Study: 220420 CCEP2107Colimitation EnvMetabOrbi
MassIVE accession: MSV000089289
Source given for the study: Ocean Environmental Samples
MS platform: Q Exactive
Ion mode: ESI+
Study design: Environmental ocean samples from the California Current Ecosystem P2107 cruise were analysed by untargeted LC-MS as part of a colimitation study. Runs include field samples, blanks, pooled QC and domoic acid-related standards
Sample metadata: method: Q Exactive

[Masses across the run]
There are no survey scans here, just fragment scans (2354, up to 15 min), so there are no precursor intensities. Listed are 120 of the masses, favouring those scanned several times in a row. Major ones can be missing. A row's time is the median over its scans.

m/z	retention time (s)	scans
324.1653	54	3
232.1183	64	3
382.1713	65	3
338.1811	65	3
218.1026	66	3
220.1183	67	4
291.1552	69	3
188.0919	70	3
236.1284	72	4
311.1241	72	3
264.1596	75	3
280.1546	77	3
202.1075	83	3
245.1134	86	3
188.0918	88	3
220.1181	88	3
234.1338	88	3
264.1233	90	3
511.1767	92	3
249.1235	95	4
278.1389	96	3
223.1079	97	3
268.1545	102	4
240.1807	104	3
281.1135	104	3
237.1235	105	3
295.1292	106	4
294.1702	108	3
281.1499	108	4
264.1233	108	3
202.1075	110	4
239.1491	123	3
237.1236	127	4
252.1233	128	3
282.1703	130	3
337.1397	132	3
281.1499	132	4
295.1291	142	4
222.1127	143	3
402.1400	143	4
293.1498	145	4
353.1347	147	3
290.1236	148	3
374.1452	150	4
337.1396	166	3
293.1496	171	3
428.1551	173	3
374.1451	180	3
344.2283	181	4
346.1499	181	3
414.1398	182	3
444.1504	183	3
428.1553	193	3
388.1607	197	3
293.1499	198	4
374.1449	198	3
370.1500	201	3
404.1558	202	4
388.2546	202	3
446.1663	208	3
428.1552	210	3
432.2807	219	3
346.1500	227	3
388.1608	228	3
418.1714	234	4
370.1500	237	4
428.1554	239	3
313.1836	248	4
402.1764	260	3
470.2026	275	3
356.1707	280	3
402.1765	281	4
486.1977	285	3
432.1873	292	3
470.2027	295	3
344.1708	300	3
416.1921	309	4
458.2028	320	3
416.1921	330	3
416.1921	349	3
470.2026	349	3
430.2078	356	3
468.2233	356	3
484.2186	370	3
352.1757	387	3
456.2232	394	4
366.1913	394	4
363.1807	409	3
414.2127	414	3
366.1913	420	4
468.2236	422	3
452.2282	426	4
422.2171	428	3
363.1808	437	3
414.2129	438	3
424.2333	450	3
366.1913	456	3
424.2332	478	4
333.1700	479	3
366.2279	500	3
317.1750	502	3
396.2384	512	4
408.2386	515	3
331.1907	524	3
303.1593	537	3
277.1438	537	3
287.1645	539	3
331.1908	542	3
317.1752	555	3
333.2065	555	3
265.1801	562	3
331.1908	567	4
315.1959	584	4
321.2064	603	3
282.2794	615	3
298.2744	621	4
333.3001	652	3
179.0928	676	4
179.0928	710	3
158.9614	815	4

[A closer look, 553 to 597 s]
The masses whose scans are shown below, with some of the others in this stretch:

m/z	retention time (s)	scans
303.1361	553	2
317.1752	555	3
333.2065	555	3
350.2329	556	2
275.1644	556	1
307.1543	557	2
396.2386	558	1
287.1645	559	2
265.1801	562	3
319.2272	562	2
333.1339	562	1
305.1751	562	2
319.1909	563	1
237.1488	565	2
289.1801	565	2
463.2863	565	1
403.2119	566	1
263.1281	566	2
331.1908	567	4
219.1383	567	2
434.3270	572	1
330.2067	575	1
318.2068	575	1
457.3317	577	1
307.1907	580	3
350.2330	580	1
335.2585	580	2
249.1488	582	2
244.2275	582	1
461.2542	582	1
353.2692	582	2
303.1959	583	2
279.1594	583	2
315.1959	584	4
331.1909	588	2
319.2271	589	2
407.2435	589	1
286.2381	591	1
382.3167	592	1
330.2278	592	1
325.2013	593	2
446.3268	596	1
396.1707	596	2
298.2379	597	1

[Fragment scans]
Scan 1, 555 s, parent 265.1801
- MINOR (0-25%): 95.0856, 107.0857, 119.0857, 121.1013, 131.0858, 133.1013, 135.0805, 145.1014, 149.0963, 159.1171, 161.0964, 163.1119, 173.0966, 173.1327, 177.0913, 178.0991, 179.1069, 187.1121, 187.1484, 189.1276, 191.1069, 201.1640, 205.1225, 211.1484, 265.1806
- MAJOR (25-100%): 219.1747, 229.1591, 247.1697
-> Ion C16H25O3+, likely [M+H]+ of C16H24O3; structure open.
Annotated peaks:
  95.0856 C7H11+
  107.0857 C8H11+
  119.0857 C9H11+
  131.0858 C10H11+
  149.0963 C10H13O+
  159.1171 C12H15+
  161.0964 C11H13O+
  163.1119 C11H15O+
  173.1327 C13H17+
  177.0913 C11H13O2+
  178.0991 C11H14O2+•
  179.1069 C11H15O2+
  187.1121 C13H15O+
  187.1484 C14H19+
  189.1276 C13H17O+
  191.1069 C12H15O2+
  201.1640 C15H21+
  205.1225 C13H17O2+
  211.1484 C16H19+
  219.1747 C15H23O+
  229.1591 C16H21O+
  247.1697 C16H23O2+
  265.1806 precursor

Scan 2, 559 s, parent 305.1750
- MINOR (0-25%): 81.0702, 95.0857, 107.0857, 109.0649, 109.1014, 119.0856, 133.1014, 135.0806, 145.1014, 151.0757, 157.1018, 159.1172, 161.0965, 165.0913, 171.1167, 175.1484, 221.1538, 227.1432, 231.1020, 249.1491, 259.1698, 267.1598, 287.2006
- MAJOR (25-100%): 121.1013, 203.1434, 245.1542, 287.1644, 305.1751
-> The ion is C18H25O4+.
Annotated peaks:
  81.0702 C6H9+
  95.0857 C7H11+
  107.0857 C8H11+
  109.0649 C7H9O+
  109.1014 C8H13+
  119.0856 C9H11+
  151.0757 C9H11O2+
  157.1018 C12H13+
  159.1172 C12H15+
  161.0965 C11H13O+
  165.0913 C10H13O2+
  171.1167 C13H15+
  175.1484 C13H19+
  203.1434 C14H19O+
  221.1538 C14H21O2+
  227.1432 C16H19O+
  231.1020 C14H15O3+
  245.1542 C16H21O2+
  249.1491 C15H21O3+
  259.1698 C17H23O2+
  267.1598 C15H23O4+
  287.1644 C18H23O3+
  305.1751 precursor

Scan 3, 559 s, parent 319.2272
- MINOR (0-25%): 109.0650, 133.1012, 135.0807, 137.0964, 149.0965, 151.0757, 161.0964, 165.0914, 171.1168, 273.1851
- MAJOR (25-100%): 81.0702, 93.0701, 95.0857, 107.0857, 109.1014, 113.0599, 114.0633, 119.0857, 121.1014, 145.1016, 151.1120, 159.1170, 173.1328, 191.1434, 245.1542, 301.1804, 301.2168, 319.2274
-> The ion is C20H31O3+.
Annotated peaks:
  81.0702 C6H9+
  93.0701 C7H9+
  95.0857 C7H11+
  107.0857 C8H11+
  109.0650 C7H9O+
  109.1014 C8H13+
  113.0599 C6H9O2+
  119.0857 C9H11+
  137.0964 C9H13O+
  149.0965 C10H13O+
  151.0757 C9H11O2+
  151.1120 C10H15O+
  159.1170 C12H15+
  161.0964 C11H13O+
  165.0914 C10H13O2+
  171.1168 C13H15+
  173.1328 C13H17+
  191.1434 C13H19O+
  245.1542 C16H21O2+
  273.1851 C18H25O2+
  301.2168 C20H29O2+
  319.2274 precursor

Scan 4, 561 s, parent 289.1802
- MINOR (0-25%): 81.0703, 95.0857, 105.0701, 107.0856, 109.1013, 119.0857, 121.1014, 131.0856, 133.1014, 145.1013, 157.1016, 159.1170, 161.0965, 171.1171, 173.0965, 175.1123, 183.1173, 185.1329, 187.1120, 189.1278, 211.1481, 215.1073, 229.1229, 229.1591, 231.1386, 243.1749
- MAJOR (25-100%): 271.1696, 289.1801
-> Level 3: related to the [M+H]+ ion of 3,8,12,16-tetramethyl-7,18-dioxatricyclo[13.3.0.06,8]octadeca-2,11,15-trien-17-one, CC1=CCCC2(C)OC2CCC(C)=CC2OC(=O)C(C)=C2CC1, with -C2H4 (-28.0313 Da). 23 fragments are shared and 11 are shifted. Formula C18H24O3, [M+H]+. The scaffold is a hypothesis.
Annotated peaks:
  81.0703 C6H9+
  95.0857 C7H11+
  105.0701 C8H9+
  107.0856 C8H11+
  109.1013 C8H13+
  119.0857 C9H11+
  131.0856 C10H11+
  157.1016 C12H13+
  159.1170 C12H15+
  161.0965 C11H13O+
  171.1171 C13H15+
  173.0965 C12H13O+
  175.1123 C12H15O+
  183.1173 C14H15+
  185.1329 C14H17+
  189.1278 C13H17O+
  211.1481 C16H19+
  229.1591 C16H21O+
  243.1749 C17H23O+
  271.1696 C18H23O2+
  289.1801 precursor

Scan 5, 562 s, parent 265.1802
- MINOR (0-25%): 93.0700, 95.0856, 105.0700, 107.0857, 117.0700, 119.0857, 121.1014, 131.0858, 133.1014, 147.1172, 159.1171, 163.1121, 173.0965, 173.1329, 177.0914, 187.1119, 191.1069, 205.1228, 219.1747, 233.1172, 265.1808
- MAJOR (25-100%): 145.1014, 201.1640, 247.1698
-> Ion C16H25O3+, likely [M+H]+ of C16H24O3; structure open.
Annotated peaks:
  119.0857 C9H11+
  131.0858 C10H11+
  159.1171 C12H15+
  191.1069 C12H15O2+
  201.1640 C15H21+
  205.1228 C13H17O2+
  219.1747 C15H23O+
  247.1698 C16H23O2+
  265.1808 precursor

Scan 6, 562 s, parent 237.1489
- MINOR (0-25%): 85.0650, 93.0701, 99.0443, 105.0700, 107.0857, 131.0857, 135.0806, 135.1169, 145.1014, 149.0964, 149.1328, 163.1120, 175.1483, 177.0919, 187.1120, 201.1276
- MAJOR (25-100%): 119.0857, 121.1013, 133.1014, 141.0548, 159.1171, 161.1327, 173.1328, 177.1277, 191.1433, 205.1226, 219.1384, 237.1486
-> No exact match. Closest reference: Damsin, C=C1C(=O)OC2C1CCC(C)C1CCC(=O)C12C ([M+H]+ 249.1485), shifted by -12.0000 (-C). (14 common, 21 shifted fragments) So [M+H]+ of C14H20O3. The scaffold is a hypothesis.
Annotated peaks:
  85.0650 C5H9O+
  93.0701 C7H9+
  105.0700 C8H9+
  107.0857 C8H11+
  119.0857 C9H11+
  131.0857 C10H11+
  135.1169 C10H15+
  149.0964 C10H13O+
  149.1328 C11H17+
  159.1171 C12H15+
  161.1327 C12H17+
  163.1120 C11H15O+
  173.1328 C13H17+
  175.1483 C13H19+
  177.0919 C11H13O2+
  177.1277 C12H17O+
  187.1120 C13H15O+
  191.1433 C13H19O+
  201.1276 C14H17O+
  219.1384 C14H19O2+
  237.1486 precursor

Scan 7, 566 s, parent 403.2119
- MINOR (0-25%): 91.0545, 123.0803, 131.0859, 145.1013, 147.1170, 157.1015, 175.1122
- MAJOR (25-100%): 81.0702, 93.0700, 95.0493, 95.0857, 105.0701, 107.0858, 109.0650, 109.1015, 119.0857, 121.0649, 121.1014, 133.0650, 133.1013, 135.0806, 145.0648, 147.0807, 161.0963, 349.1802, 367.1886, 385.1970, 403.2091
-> Ion C23H31O6+, likely [M+H]+ of C23H30O6; structure open.
Annotated peaks:
  81.0702 C6H9+
  91.0545 C7H7+
  93.0700 C7H9+
  95.0493 C6H7O+
  95.0857 C7H11+
  105.0701 C8H9+
  107.0858 C8H11+
  109.0650 C7H9O+
  109.1015 C8H13+
  119.0857 C9H11+
  121.0649 C8H9O+
  123.0803 C8H11O+
  131.0859 C10H11+
  133.0650 C9H9O+
  145.0648 C10H9O+
  147.0807 C10H11O+
  147.1170 C11H15+
  157.1015 C12H13+
  161.0963 C11H13O+
  175.1122 C12H15O+
  349.1802 C23H25O3+
  403.2091 precursor

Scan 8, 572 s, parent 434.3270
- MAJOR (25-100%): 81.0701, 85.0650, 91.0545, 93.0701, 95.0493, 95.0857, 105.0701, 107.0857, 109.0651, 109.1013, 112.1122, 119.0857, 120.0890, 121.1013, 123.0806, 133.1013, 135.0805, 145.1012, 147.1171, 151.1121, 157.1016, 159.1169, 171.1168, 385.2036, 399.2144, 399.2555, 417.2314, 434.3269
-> The ion is C26H44NO4+.
Annotated peaks:
  81.0701 C6H9+
  85.0650 C5H9O+
  91.0545 C7H7+
  93.0701 C7H9+
  95.0493 C6H7O+
  95.0857 C7H11+
  105.0701 C8H9+
  107.0857 C8H11+
  109.0651 C7H9O+
  109.1013 C8H13+
  112.1122 C7H14N+
  119.0857 C9H11+
  123.0806 C8H11O+
  147.1171 C11H15+
  151.1121 C10H15O+
  157.1016 C12H13+
  159.1169 C12H15+
  171.1168 C13H15+
  434.3269 precursor

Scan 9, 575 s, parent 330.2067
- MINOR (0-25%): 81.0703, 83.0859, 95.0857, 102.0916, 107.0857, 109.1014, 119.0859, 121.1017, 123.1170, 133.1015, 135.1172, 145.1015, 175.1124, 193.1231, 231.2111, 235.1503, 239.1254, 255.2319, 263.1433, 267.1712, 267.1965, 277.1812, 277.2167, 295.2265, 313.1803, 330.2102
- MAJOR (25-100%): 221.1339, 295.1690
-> Ion C20H28NO3+, likely [M+NH4]+ of C20H24O3; structure open.
Annotated peaks:
  81.0703 C6H9+
  83.0859 C6H11+
  95.0857 C7H11+
  107.0857 C8H11+
  109.1014 C8H13+
  119.0859 C9H11+
  123.1170 C9H15+
  135.1172 C10H15+
  175.1124 C12H15O+
  193.1231 C12H17O2+
  231.2111 C17H27+
  263.1433 C19H19O+
  277.1812 C17H25O3+
  295.1690 C20H23O2+
  313.1803 C20H25O3+
  330.2102 precursor

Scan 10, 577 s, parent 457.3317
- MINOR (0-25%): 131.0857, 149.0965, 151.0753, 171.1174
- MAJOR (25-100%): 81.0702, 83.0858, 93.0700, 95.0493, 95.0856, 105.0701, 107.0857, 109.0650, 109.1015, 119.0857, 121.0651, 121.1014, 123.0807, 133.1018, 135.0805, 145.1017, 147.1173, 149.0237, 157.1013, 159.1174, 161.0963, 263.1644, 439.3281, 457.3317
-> The ion is C29H45O4+.
Annotated peaks:
  81.0702 C6H9+
  83.0858 C6H11+
  93.0700 C7H9+
  95.0493 C6H7O+
  95.0856 C7H11+
  105.0701 C8H9+
  107.0857 C8H11+
  109.0650 C7H9O+
  109.1015 C8H13+
  119.0857 C9H11+
  121.0651 C8H9O+
  123.0807 C8H11O+
  131.0857 C10H11+
  147.1173 C11H15+
  149.0237 C8H5O3+
  149.0965 C10H13O+
  151.0753 C9H11O2+
  157.1013 C12H13+
  159.1174 C12H15+
  161.0963 C11H13O+
  171.1174 C13H15+
  263.1644 C16H23O3+
  457.3317 precursor

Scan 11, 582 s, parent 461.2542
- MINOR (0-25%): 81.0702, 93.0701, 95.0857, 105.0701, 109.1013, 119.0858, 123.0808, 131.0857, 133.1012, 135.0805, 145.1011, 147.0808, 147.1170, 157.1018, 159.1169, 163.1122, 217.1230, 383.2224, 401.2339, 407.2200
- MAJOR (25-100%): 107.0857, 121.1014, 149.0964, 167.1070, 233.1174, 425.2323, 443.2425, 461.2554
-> The ion is C26H37O7+.
Annotated peaks:
  81.0702 C6H9+
  93.0701 C7H9+
  95.0857 C7H11+
  105.0701 C8H9+
  107.0857 C8H11+
  109.1013 C8H13+
  119.0858 C9H11+
  123.0808 C8H11O+
  131.0857 C10H11+
  147.0808 C10H11O+
  147.1170 C11H15+
  149.0964 C10H13O+
  157.1018 C12H13+
  159.1169 C12H15+
  163.1122 C11H15O+
  167.1070 C10H15O2+
  217.1230 C14H17O2+
  233.1174 C14H17O3+
  383.2224 C24H31O4+
  401.2339 C24H33O5+
  425.2323 C26H33O5+
  443.2425 C26H35O6+
  461.2554 precursor

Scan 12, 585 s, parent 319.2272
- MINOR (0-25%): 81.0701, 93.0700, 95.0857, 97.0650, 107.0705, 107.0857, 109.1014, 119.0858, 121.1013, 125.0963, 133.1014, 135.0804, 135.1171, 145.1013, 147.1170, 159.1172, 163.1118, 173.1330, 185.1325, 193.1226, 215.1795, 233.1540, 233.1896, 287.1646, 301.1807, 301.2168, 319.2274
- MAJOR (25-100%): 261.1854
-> The ion is C20H31O3+.
Annotated peaks:
  97.0650 C6H9O+
  107.0857 C8H11+
  109.1014 C8H13+
  147.1170 C11H15+
  233.1540 C15H21O2+
  261.1854 C17H25O2+
  301.2168 C20H29O2+
  319.2274 precursor

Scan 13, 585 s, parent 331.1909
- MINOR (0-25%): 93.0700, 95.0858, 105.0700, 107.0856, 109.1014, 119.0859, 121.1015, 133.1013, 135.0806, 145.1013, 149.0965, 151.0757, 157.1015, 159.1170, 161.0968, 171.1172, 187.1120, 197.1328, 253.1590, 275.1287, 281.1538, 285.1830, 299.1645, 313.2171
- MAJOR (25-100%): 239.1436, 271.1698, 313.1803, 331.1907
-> The ion is C20H27O4+.
Annotated peaks:
  93.0700 C7H9+
  95.0858 C7H11+
  105.0700 C8H9+
  107.0856 C8H11+
  109.1014 C8H13+
  119.0859 C9H11+
  149.0965 C10H13O+
  151.0757 C9H11O2+
  157.1015 C12H13+
  159.1170 C12H15+
  161.0968 C11H13O+
  171.1172 C13H15+
  187.1120 C13H15O+
  197.1328 C15H17+
  239.1436 C17H19O+
  253.1590 C18H21O+
  271.1698 C18H23O2+
  275.1287 C16H19O4+
  281.1538 C19H21O2+
  299.1645 C19H23O3+
  313.1803 C20H25O3+
  331.1907 precursor

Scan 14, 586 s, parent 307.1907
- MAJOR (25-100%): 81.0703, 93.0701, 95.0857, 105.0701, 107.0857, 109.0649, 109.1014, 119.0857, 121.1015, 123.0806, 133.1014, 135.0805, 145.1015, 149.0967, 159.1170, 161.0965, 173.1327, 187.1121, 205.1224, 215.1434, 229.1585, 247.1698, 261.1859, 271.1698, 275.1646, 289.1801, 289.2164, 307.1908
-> The ion is C18H27O4+.
Annotated peaks:
  81.0703 C6H9+
  93.0701 C7H9+
  95.0857 C7H11+
  105.0701 C8H9+
  107.0857 C8H11+
  109.0649 C7H9O+
  109.1014 C8H13+
  119.0857 C9H11+
  123.0806 C8H11O+
  149.0967 C10H13O+
  159.1170 C12H15+
  161.0965 C11H13O+
  173.1327 C13H17+
  187.1121 C13H15O+
  205.1224 C13H17O2+
  215.1434 C15H19O+
  229.1585 C16H21O+
  247.1698 C16H23O2+
  261.1859 C17H25O2+
  271.1698 C18H23O2+
  275.1646 C17H23O3+
  289.1801 C18H25O3+
  307.1908 precursor

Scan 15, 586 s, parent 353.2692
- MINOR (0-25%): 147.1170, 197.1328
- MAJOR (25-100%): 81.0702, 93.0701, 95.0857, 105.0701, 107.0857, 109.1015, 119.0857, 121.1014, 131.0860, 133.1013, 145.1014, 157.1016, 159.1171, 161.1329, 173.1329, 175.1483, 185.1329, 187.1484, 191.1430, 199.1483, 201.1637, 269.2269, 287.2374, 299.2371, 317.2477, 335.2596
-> Ion C21H37O4+, likely [M+H]+ of C21H36O4; structure open.
Annotated peaks:
  81.0702 C6H9+
  93.0701 C7H9+
  95.0857 C7H11+
  105.0701 C8H9+
  107.0857 C8H11+
  109.1015 C8H13+
  119.0857 C9H11+
  131.0860 C10H11+
  147.1170 C11H15+
  157.1016 C12H13+
  159.1171 C12H15+
  161.1329 C12H17+
  173.1329 C13H17+
  175.1483 C13H19+
  185.1329 C14H17+
  187.1484 C14H19+
  191.1430 C13H19O+
  269.2269 C20H29+
  287.2374 C20H31O+
  299.2371 C21H31O+
  317.2477 C21H33O2+

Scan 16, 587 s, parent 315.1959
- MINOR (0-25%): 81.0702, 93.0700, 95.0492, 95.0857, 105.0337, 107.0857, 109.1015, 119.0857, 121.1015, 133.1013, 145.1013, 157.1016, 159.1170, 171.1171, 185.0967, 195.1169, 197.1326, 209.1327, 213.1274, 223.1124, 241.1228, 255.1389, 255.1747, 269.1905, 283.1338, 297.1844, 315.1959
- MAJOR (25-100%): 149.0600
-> The ion is C20H27O3+.
Annotated peaks:
  95.0492 C6H7O+
  95.0857 C7H11+
  105.0337 C7H5O+
  107.0857 C8H11+
  109.1015 C8H13+
  149.0600 C9H9O2+
  195.1169 C15H15+
  241.1228 C16H17O2+
  255.1389 C17H19O2+
  269.1905 C19H25O+
  297.1844 C20H25O2+
  315.1959 precursor

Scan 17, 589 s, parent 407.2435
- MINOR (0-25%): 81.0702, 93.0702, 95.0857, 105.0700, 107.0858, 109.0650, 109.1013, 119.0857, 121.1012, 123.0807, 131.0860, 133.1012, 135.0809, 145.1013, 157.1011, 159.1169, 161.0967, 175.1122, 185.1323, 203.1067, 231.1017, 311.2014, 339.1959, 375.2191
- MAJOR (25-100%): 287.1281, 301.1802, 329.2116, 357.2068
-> Ion C23H35O6+, likely [M+H]+ of C23H34O6; structure open.
Annotated peaks:
  81.0702 C6H9+
  93.0702 C7H9+
  95.0857 C7H11+
  105.0700 C8H9+
  107.0858 C8H11+
  109.0650 C7H9O+
  109.1013 C8H13+
  119.0857 C9H11+
  123.0807 C8H11O+
  131.0860 C10H11+
  157.1011 C12H13+
  159.1169 C12H15+
  161.0967 C11H13O+
  175.1122 C12H15O+
  185.1323 C14H17+
  203.1067 C13H15O2+
  231.1017 C14H15O3+
  301.1802 C19H25O3+
  311.2014 C21H27O2+
  329.2116 C21H29O3+
  339.1959 C22H27O3+
  357.2068 C22H29O4+

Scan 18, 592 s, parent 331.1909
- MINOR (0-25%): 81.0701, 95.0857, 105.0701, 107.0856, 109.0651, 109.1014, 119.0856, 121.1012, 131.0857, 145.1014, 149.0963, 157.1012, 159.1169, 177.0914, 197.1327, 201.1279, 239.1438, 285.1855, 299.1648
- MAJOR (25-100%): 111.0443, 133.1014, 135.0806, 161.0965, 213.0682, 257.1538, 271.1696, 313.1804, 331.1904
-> The ion is C20H27O4+.
Annotated peaks:
  81.0701 C6H9+
  95.0857 C7H11+
  105.0701 C8H9+
  107.0856 C8H11+
  109.0651 C7H9O+
  109.1014 C8H13+
  111.0443 C6H7O2+
  119.0856 C9H11+
  131.0857 C10H11+
  149.0963 C10H13O+
  157.1012 C12H13+
  159.1169 C12H15+
  161.0965 C11H13O+
  177.0914 C11H13O2+
  197.1327 C15H17+
  201.1279 C14H17O+
  239.1438 C17H19O+
  257.1538 C17H21O2+
  271.1696 C18H23O2+
  285.1855 C19H25O2+
  299.1648 C19H23O3+
  313.1804 C20H25O3+
  331.1904 precursor

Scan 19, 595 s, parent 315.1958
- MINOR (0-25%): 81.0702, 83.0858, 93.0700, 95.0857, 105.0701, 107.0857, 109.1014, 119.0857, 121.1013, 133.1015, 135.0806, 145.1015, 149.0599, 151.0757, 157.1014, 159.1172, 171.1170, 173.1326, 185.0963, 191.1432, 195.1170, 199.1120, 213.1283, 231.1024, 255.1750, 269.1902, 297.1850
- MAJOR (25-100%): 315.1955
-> The ion is C20H27O3+.
Annotated peaks:
  81.0702 C6H9+
  83.0858 C6H11+
  93.0700 C7H9+
  95.0857 C7H11+
  105.0701 C8H9+
  107.0857 C8H11+
  109.1014 C8H13+
  119.0857 C9H11+
  149.0599 C9H9O2+
  151.0757 C9H11O2+
  157.1014 C12H13+
  159.1172 C12H15+
  171.1170 C13H15+
  173.1326 C13H17+
  185.0963 C13H13O+
  191.1432 C13H19O+
  195.1170 C15H15+
  199.1120 C14H15O+
  213.1283 C15H17O+
  231.1024 C14H15O3+
  255.1750 C18H23O+
  269.1902 C19H25O+
  297.1850 C20H25O2+
  315.1955 precursor

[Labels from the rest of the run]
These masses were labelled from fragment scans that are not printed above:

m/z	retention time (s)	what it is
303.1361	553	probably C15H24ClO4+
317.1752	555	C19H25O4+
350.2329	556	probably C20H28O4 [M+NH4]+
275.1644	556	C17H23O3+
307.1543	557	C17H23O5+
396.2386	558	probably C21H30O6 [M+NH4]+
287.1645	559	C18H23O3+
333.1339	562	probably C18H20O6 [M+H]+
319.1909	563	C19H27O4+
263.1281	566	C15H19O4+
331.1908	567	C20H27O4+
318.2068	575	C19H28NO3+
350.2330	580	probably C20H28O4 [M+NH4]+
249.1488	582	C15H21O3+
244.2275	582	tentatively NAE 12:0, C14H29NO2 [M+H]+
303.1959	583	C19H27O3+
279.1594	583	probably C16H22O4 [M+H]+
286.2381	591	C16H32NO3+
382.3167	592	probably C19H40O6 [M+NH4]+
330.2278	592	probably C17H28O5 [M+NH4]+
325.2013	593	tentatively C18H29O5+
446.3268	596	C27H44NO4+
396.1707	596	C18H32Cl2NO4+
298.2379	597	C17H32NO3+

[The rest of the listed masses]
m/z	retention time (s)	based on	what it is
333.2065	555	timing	probably [M+H]+ of the molecule that gives 350.2329 (C20H28O4)
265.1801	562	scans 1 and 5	probably C16H24O3 [M+H]+
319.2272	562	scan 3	C20H31O3+
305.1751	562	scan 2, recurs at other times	C18H25O4+ (perhaps background, or a peak's tail)
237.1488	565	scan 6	probably C14H20O3 [M+H]+
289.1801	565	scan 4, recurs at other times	probably C18H24O3 [M+H]+ (perhaps background, or a peak's tail)
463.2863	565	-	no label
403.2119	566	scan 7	probably C23H30O6 [M+H]+
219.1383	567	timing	probably [M+H-H2O]+ of the molecule that gives 237.1488 (C14H20O3)
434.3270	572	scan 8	C26H44NO4+
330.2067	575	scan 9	probably C20H24O3 [M+NH4]+
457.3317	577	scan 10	C29H45O4+
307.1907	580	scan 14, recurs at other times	C18H27O4+ (perhaps background, or a peak's tail)
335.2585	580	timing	probably [M+H-H2O]+ of the molecule that gives 353.2692 (C21H36O4)
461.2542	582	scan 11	C26H37O7+
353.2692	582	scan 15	probably C21H36O4 [M+H]+
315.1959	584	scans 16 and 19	C20H27O3+
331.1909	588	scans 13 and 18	C20H27O4+
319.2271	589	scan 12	C20H31O3+
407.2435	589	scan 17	probably C23H34O6 [M+H]+

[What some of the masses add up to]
- At 556 s, 2 masses probably come from one molecule, C20H28O4: 350.2329 [M+NH4]+ and 333.2065 [M+H]+.
- At 565 s, 2 masses probably come from one molecule, C14H20O3: 237.1488 [M+H]+ and 219.1383 [M+H-H2O]+.
- At 582 s, 2 masses probably come from one molecule, C21H36O4: 353.2692 [M+H]+ and 335.2585 [M+H-H2O]+.